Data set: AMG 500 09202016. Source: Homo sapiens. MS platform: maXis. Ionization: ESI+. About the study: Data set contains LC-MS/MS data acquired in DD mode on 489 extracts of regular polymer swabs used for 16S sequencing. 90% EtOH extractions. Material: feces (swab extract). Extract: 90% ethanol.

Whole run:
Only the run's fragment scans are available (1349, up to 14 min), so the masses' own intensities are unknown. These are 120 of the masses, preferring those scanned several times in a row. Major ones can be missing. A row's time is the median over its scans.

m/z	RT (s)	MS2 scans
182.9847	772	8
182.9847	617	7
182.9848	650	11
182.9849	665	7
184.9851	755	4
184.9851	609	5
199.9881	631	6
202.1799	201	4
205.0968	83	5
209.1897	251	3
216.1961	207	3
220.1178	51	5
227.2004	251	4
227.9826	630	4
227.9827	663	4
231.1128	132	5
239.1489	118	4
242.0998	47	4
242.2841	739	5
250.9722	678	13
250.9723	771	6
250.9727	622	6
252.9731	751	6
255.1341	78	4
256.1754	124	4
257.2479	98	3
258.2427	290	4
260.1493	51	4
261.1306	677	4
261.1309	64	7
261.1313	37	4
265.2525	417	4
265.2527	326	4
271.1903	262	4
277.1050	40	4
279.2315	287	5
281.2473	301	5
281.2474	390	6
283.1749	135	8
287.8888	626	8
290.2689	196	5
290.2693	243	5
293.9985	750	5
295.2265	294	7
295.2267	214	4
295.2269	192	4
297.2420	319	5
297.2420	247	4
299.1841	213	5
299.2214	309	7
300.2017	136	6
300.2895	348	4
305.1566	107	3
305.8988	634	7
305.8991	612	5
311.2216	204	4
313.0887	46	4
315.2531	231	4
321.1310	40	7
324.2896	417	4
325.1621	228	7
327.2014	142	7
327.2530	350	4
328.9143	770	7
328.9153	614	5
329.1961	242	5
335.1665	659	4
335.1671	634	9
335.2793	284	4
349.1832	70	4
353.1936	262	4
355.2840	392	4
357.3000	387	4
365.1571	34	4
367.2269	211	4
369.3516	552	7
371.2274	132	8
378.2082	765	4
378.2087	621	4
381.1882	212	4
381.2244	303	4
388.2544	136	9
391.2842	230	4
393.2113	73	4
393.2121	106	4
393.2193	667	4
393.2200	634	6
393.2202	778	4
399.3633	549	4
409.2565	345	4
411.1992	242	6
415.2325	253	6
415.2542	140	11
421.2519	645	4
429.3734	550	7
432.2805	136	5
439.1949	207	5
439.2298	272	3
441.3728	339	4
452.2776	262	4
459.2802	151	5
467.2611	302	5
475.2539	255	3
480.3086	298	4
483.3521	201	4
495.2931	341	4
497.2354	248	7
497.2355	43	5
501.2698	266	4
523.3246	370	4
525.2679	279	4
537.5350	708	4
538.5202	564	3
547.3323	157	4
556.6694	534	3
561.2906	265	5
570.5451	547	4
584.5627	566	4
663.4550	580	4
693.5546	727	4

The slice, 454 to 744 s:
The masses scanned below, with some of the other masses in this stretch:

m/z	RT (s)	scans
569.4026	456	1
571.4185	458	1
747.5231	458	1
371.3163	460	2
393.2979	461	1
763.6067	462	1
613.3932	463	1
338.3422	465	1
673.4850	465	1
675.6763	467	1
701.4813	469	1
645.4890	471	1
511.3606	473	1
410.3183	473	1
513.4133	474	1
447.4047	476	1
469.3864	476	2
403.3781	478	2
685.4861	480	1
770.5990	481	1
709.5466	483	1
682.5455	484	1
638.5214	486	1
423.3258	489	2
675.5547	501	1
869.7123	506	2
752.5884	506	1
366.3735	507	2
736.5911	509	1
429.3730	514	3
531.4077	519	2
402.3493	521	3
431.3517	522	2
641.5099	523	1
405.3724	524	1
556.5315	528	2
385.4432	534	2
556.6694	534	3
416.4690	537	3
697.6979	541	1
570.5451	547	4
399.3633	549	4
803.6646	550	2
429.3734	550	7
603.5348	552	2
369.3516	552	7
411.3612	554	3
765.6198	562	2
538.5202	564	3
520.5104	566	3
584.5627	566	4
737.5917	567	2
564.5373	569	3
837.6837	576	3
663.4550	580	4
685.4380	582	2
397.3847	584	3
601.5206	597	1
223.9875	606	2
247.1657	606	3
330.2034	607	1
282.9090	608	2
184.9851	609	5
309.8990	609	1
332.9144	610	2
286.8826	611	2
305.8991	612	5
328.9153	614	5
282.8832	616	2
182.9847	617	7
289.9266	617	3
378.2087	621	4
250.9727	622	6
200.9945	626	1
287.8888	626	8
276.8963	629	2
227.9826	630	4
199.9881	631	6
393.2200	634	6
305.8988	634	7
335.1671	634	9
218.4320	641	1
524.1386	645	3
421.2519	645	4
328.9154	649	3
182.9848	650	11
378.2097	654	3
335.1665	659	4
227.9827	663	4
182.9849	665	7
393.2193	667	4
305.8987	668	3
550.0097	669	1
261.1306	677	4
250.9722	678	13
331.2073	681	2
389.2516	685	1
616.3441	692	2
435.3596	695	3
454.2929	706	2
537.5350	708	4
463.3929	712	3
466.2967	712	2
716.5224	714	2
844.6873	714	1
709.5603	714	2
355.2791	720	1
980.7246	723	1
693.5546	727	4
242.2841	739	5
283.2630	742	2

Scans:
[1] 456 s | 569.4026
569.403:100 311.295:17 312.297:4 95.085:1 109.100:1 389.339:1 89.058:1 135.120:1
Low-mass fragments fit 109.100 C8H13+, 95.085 C7H11+.

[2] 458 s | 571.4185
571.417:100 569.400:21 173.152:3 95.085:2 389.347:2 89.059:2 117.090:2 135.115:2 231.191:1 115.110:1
Low-mass fragments fit 117.090 C6H13O2+, 95.085 C7H11+, 89.059 C4H9O2+.

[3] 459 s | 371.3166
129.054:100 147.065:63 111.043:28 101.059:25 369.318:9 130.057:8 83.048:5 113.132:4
Formula C22H42O4, ion [M+H]+. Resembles Di(2-ethylhexyl) adipate (CCCCC(CC)COC(=O)CCCCC(=O)OCC(CC)CCCC) but not peak for peak; possibly an isomer.
Fragment ions:
  147.065 C6H11O4+
  129.054 C6H9O3+
  111.043 C6H7O2+
  101.059 C5H9O2+

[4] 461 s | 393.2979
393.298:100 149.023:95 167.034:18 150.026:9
Elutes with scan 3, and together they fit one molecule, C22H42O4, as [M+H]+ there and [M+Na]+ here. From this scan alone: Formula candidates: C22H42NaO4+, score 0.14.

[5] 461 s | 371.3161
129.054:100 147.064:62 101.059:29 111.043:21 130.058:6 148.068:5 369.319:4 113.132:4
Neutral formula C22H42O4 ([M+H]+); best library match Di(2-ethylhexyl) adipate, SMILES CCCCC(CC)COC(=O)CCCCC(=O)OCC(CC)CCCC.
Fragment ions:
  147.064 C6H11O4+
  129.054 C6H9O3+
  111.043 C6H7O2+
  101.059 C5H9O2+

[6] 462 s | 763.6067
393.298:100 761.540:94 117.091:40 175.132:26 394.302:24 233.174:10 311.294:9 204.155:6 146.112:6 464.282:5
Appears at about the same time as scan 5, and together they fit one molecule, C22H42O4, as [M+H]+ there and [2M+Na]+ here. The ion is then C44H84NaO8+.
Fragment ions:
  393.298 C24H41O4+
  311.294 C20H39O2+
  233.174 C12H25O4+
  175.132 C9H19O3+
  117.091 C6H13O2+

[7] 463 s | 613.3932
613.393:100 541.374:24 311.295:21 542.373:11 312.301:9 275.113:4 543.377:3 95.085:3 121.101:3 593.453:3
Low-mass fragments fit 95.085 C7H11+.

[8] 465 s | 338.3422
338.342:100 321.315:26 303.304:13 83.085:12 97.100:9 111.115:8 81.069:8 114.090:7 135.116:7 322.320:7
A weak lead: FA 22:1 amide, C22H43NO, [M+H]+. (p = 0.50).
Fragment ions:
  338.342 C22H44NO+ (precursor)
  321.315 C22H41O+ (NH3 lost)
  303.304 C22H39+ (H2O + NH3 lost)
  135.116 C10H15+
  97.100 C7H13+
  83.085 C6H11+
  81.069 C6H9+

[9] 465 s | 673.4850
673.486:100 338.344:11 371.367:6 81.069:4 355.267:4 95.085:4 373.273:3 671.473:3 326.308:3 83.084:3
Low-mass fragments fit 95.085 C7H11+, 81.069 C6H9+.

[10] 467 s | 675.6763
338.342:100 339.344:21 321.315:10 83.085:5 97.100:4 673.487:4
Appears at about the same time as scan 8, and together they fit one molecule, C22H43NO, as [M+H]+ there and [2M+H]+ here. The ion is then C44H87N2O2+.

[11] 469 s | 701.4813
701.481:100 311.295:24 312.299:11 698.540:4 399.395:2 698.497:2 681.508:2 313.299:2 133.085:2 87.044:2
Best ion formula, uncertain: C36H70NaO11+.

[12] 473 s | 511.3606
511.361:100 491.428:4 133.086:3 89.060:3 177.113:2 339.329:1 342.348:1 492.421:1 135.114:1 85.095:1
Best ion formula, uncertain: C29H51O7+. A better scan would help confirm this.

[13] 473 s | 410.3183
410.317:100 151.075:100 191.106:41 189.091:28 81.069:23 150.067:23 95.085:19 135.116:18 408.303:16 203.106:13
Low-mass fragments fit 151.075 C9H11O2+, 135.116 C10H15+, 95.085 C7H11+.

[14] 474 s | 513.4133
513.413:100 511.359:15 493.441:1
Ion formula C28H58NaO6+; adduct and structure open. This ion alone may not settle the call.

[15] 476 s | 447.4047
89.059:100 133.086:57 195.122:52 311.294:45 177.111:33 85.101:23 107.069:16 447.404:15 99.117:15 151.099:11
[M+H]+ of C26H54O5; a weak lead is 2-[2-[2-(2-octadecoxyethoxy)ethoxy]ethoxy]ethanol, CCCCCCCCCCCCCCCCCCOCCOCCOCCOCCO or something close to it. (p = 0.67).
Fragment ions:
  447.404 C26H55O5+ (precursor)
  195.122 C8H19O5+
  107.069 C4H11O3+
  99.117 C7H15+
  85.101 C6H13+

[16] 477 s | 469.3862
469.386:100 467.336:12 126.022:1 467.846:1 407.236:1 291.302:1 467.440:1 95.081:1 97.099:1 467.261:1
Comes out with scan 15, and together they fit one molecule, C26H54O5, as [M+H]+ there and [M+Na]+ here. The ion is then C26H54NaO5+.

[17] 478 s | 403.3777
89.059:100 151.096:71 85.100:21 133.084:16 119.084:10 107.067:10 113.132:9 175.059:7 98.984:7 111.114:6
[M+H]+ of C24H50O4; a weak lead is 2-[2-(2-octadecoxyethoxy)ethoxy]ethanol, CCCCCCCCCCCCCCCCCCOCCOCCOCCO or something close to it. A better scan would help confirm this. (p = 0.56).
Fragment ions:
  151.096 C6H15O4+
  119.084 C9H11+
  113.132 C8H17+
  85.100 C6H13+

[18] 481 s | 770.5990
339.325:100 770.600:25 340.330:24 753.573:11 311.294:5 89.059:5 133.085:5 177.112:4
Likely formula C40H80O12 ([M+NH4]+, ion C40H84NO12+). (p = 0.82).
Structure candidates for C40H80O12 [M+NH4]+, most likely first:
  CCCCCCCCCCCCCCCCCCCC(=O)OCCOCCOCCOCCOCCOCCOCCOCCOCCOCCO (in silico), p=14%
  CCCCCCCCC=CCCCCCCCCOCCOCCOCCOCCOCCOCCOCCOCCOCCOCCOCCO (in silico), p=3%
  not listed, p=83%
Fragment ions:
  770.600 C40H84NO12+ (precursor)
  339.325 C22H43O2+
  133.085 C6H13O3+
  89.059 C4H9O2+

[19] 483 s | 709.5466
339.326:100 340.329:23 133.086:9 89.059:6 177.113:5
Best ion formula, uncertain: C38H77O11+. This ion alone may not settle the call.

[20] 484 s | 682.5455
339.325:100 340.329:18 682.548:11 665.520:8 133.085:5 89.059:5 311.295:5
Likely formula C36H72O10 ([M+NH4]+, ion C36H76NO10+). (p = 0.87).
Structure candidates for C36H72O10 [M+NH4]+, most likely first:
  CCCCCCCCCCCCCCCCCCCC(=O)OCCOCCOCCOCCOCCOCCOCCOCCO (in silico), p=18%
  CCCCCCCCC=CCCCCCCCCOCCOCCOCCOCCOCCOCCOCCOCCOCCO, p=5%
  not listed, p=77%
Fragment ions:
  682.548 C36H76NO10+ (precursor)
  339.325 C22H43O2+

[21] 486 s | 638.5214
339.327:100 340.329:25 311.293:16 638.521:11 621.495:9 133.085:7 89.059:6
Best ion formula, uncertain: C34H72NO9+. A better scan would help confirm this.

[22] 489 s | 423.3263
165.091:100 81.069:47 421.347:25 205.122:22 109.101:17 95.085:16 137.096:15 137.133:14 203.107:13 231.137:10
Ion formula C29H43O2+; adduct and structure open. (p = 1.00).
Fragment ions:
  231.137 C15H19O2+
  205.122 C13H17O2+
  165.091 C10H13O2+
  137.133 C10H17+
  137.096 C9H13O+
  109.101 C8H13+
  95.085 C7H11+
  81.069 C6H9+

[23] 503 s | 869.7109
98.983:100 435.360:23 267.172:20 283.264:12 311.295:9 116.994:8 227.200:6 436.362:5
Best ion formula, uncertain: C48H103O8P2+. This ion alone may not settle the call. (p = 0.67).
Fragment ions:
  435.360 C31H47O+
  227.200 C14H27O2+
  98.983 H4O4P+

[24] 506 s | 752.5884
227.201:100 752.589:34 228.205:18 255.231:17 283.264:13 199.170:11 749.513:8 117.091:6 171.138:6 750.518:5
Low-mass fragments fit 171.138 C10H19O2+, 117.091 C6H13O2+.

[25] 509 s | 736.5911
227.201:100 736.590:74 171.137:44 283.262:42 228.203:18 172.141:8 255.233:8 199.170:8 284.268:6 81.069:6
Low-mass fragments fit 171.137 C10H19O2+, 81.069 C6H9+.

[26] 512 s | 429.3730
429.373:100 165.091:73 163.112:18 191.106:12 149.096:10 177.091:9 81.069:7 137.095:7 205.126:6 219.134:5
Ion formula C29H49O2+; adduct and structure open. (p = 0.98).
Structure candidates for C29H48O2 [M+H]+, most likely first:
  Cc1c(C)c2c(c(C)c1O)CCC(C)(C=CCC(C)CCCC(C)CCCC(C)C)O2, p=26%
  not listed, p=74%
Fragment ions:
  429.373 C29H49O2+ (precursor)
  191.106 C12H15O2+
  177.091 C11H13O2+
  165.091 C10H13O2+
  163.112 C11H15O+
  149.096 C10H13O+
  137.095 C9H13O+
  81.069 C6H9+

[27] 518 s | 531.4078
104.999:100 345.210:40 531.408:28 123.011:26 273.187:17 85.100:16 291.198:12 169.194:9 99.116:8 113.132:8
Level 2: C30H58O5S | [M+H]+ | S(CCC(=O)OCCCCCCCCCCCC)CCC(=O)OCCCCCCC(O)CCCCC Chain, branch and double-bond positions are not determined.
Fragment ions:
  531.408 C30H59O5S+ (precursor)
  291.198 C15H31O3S+
  273.187 C15H29O2S+
  169.194 C12H25+
  123.011 C3H7O3S+
  113.132 C8H17+
  104.999 C3H5O2S+
  99.116 C7H15+
  85.100 C6H13+

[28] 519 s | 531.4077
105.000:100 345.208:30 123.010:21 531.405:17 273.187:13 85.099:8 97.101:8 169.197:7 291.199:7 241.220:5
[M+H]+ of C30H58O5S; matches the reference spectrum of CCCCCCCCCCCCOC(=O)CCSCCC(=O)OCCCCCCC(O)CCCCC. Chain isomers are possible.
Fragment ions:
  531.405 C30H59O5S+ (precursor)
  345.208 C18H33O4S+
  273.187 C15H29O2S+
  123.010 C3H7O3S+
  105.000 C3H5O2S+
  97.101 C7H13+

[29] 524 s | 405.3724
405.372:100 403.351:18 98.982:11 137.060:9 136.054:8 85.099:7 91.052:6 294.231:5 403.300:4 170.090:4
Ion formula C27H49O2+; adduct and structure open. A better scan would help confirm this.

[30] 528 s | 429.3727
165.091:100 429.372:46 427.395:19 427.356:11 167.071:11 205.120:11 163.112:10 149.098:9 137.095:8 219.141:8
Ion formula C29H49O2+; adduct and structure open. (p = 0.99).
Fragment ions:
  429.372 C29H49O2+ (precursor)
  165.091 C10H13O2+
  163.112 C11H15O+
  137.095 C9H13O+

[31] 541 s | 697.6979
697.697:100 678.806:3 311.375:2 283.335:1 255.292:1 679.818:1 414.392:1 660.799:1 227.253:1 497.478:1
Unknown.

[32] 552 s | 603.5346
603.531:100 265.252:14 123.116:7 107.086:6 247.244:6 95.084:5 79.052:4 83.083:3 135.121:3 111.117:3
Ion formula C39H71O4+; adduct and structure open.

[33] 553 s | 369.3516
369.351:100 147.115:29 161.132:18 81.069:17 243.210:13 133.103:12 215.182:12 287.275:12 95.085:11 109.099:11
Ion formula C27H45+; adduct and structure open. (p = 1.00).
Fragment ions:
  369.351 C27H45+ (precursor)
  243.210 C18H27+
  161.132 C12H17+
  147.115 C11H15+
  95.085 C7H11+
  81.069 C6H9+

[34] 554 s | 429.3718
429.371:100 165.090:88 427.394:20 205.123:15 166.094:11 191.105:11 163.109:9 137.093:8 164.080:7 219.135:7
Ion formula C29H49O2+; adduct and structure open. (p = 0.98).
Fragment ions:
  429.371 C29H49O2+ (precursor)
  191.105 C12H15O2+
  165.090 C10H13O2+

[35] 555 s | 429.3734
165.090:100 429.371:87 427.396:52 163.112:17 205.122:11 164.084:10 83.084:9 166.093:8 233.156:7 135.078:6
Ion formula C29H49O2+; adduct and structure open. (p = 0.97).
Fragment ions:
  429.371 C29H49O2+ (precursor)
  205.122 C13H17O2+
  165.090 C10H13O2+
  163.112 C11H15O+
  83.084 C6H11+

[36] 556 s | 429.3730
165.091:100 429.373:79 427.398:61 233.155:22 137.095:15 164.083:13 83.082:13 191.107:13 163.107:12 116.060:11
Ion formula C29H49O2+; adduct and structure open. (p = 0.96).
Fragment ions:
  429.373 C29H49O2+ (precursor)
  165.091 C10H13O2+
  164.083 C10H12O2+•
  137.095 C9H13O+

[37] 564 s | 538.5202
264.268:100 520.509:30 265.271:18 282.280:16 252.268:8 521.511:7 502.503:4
Level 3: Cer 18:1;O2/16:0 | C34H67NO3 | [M+H]+.
Fragment ions:
  252.268 C17H34N+

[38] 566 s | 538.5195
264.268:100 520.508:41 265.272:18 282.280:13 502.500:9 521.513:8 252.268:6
[M+H]+ of Cer 18:1;O2/16:0, C34H67NO3 (rule-based lipid annotation).
Fragment ions:
  520.508 C34H66NO2+ (H2O lost)
  264.268 C18H34N+
  252.268 C17H34N+

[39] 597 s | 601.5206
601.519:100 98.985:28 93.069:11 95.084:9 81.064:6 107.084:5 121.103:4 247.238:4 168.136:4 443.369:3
Low-mass fragments fit 107.084 C8H11+, 93.069 C7H9+.

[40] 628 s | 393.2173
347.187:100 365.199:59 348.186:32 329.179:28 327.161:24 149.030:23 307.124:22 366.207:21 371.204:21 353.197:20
Best ion formula, uncertain: C24H29N2O3+.

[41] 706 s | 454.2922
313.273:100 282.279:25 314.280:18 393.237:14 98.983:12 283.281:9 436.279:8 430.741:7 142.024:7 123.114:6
Fragments are those of a lysophosphatidylethanolamine. Mass fits LPE 16:0, C21H44NO7P, as [M+H]+.
Fragment ions:
  436.279 C21H43NO6P+ (H2O lost)
  393.237 C19H38O6P+ (C2H7NO lost)
  313.273 C19H37O3+
  98.983 H4O4P+

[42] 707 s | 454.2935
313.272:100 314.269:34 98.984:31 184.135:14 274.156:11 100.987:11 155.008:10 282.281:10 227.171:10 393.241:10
Level 3: LPE 16:0 | C21H44NO7P | [M+H]+.
Fragment ions:
  313.272 C19H37O3+
  100.987 C3HO4+
  98.984 H4O4P+

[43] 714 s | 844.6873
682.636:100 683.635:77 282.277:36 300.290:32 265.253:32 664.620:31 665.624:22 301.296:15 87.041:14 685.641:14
Ion formula C48H94NO10+; adduct and structure open.

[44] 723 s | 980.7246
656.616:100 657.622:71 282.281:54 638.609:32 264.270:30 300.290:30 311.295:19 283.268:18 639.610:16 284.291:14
Likely formula C52H101NO15 ([M+H]+, ion C52H102NO15+).

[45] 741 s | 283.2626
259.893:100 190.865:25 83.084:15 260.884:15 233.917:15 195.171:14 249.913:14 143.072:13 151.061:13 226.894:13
Best ion formula, uncertain: C18H35O2+. A better scan would help confirm this. Much of the strong signal is not assigned to this ion.

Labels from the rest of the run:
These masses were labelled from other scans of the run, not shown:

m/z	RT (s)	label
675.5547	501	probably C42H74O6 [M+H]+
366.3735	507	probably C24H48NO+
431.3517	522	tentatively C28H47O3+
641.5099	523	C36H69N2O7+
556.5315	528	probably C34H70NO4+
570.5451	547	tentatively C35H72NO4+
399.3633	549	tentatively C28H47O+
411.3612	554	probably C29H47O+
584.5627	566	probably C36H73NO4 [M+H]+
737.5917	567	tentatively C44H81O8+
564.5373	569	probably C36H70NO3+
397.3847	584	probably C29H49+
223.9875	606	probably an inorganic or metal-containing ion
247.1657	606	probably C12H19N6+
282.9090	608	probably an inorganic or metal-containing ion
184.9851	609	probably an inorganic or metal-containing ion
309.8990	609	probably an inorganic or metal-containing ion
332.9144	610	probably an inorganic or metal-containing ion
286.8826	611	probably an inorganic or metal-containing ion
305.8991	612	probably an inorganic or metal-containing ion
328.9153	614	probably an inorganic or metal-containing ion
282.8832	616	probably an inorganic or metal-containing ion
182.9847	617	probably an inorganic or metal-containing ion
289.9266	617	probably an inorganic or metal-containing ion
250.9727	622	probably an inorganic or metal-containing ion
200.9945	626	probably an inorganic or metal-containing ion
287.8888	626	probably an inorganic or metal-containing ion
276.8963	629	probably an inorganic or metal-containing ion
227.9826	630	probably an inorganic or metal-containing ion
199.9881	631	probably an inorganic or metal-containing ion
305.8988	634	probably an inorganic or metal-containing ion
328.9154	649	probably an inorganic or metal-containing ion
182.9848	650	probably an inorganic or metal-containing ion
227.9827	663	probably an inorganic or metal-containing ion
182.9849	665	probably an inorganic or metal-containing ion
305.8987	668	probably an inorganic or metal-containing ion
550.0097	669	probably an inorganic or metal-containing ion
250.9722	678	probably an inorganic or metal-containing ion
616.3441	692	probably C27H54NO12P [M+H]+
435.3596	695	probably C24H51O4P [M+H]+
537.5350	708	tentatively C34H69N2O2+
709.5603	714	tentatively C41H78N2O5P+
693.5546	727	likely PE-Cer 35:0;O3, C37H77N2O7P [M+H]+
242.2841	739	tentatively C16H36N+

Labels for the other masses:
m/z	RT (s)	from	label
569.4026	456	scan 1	unlabelled
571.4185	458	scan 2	unlabelled
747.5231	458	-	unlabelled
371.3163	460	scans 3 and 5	putatively Di(2-ethylhexyl) adipate, C22H42O4 [M+H]+, usually a lab contaminant
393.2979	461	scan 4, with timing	probably [M+Na]+ of the molecule that gives 371.3163 (putatively Di(2-ethylhexyl) adipate), usually a lab contaminant
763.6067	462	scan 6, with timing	probably [2M+Na]+ of the molecule that gives 371.3163 (putatively Di(2-ethylhexyl) adipate), usually a lab contaminant
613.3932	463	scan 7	unlabelled
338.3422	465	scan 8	tentatively FA 22:1 amide, C22H43NO [M+H]+, usually a lab contaminant
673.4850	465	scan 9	unlabelled
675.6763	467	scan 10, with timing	probably [2M+H]+ of the molecule that gives 338.3422 (tentatively FA 22:1 amide), usually a lab contaminant
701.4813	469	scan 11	tentatively C36H70NaO11+
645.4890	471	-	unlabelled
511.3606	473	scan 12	tentatively C29H51O7+
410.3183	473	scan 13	unlabelled
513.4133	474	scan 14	probably C28H58NaO6+
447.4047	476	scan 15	tentatively 2-[2-[2-(2-octadecoxyethoxy)ethoxy]ethoxy]ethanol or an isomer, C26H54O5 [M+H]+, usually a lab contaminant
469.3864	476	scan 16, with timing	probably [M+Na]+ of the molecule that gives 447.4047 (C26H54O5), usually a lab contaminant
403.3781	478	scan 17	tentatively 2-[2-(2-octadecoxyethoxy)ethoxy]ethanol or an isomer, C24H50O4 [M+H]+, usually a lab contaminant
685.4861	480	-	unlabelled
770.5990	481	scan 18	probably C40H80O12 [M+NH4]+
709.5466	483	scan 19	tentatively C38H77O11+
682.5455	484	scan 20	probably C36H72O10 [M+NH4]+
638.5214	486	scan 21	tentatively C34H72NO9+
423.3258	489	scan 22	C29H43O2+
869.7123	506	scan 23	tentatively C48H103O8P2+
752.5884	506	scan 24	unlabelled
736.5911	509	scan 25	unlabelled
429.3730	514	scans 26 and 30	C29H49O2+
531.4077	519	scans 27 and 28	putatively CCCCCCCCCCCCOC(=O)CCSCCC(=O)OCCCCCCC(O)CCCCC or an isomer, C30H58O5S [M+H]+, usually a lab contaminant
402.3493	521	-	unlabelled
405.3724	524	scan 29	probably C27H49O2+
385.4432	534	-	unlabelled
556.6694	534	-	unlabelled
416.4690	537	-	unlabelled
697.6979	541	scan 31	unlabelled
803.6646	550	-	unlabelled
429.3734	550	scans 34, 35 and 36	C29H49O2+
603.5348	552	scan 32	probably C39H71O4+
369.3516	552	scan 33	C27H45+
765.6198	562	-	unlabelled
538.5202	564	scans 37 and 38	Cer 18:1;O2/16:0, C34H67NO3 [M+H]+
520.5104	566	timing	probably [M+H-H2O]+ of the molecule that gives 538.5202 (Cer 18:1;O2/16:0)
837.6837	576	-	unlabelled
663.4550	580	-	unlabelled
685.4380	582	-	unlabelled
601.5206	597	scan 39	unlabelled
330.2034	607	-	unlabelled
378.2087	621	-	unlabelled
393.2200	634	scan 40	tentatively C24H29N2O3+
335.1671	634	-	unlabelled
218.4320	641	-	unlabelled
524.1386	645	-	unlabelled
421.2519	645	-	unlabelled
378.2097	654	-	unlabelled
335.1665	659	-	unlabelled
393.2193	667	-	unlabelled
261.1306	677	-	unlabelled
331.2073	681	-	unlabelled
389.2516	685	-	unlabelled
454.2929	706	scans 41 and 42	LPE 16:0, C21H44NO7P [M+H]+
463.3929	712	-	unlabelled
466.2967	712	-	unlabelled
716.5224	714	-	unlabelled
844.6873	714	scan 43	probably C48H94NO10+
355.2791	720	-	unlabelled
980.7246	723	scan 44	probably C52H101NO15 [M+H]+
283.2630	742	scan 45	tentatively C18H35O2+ (the spectrum may be mixed)

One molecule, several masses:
- At 460 s, 3 masses probably come from one molecule, putatively Di(2-ethylhexyl) adipate (C22H42O4), usually a lab contaminant: 371.3163 [M+H]+, 393.2979 [M+Na]+ and 763.6067 [2M+Na]+.
- At 465 s, 2 masses probably come from one molecule, tentatively FA 22:1 amide (C22H43NO), usually a lab contaminant: 338.3422 [M+H]+ and 675.6763 [2M+H]+.
- At 476 s, 2 masses probably come from one molecule, tentatively 2-[2-[2-(2-octadecoxyethoxy)ethoxy]ethoxy]ethanol or an isomer (C26H54O5), usually a lab contaminant: 447.4047 [M+H]+ and 469.3864 [M+Na]+.
- At 564 s, 2 masses probably come from one molecule, Cer 18:1;O2/16:0 (C34H67NO3): 538.5202 [M+H]+ and 520.5104 [M+H-H2O]+.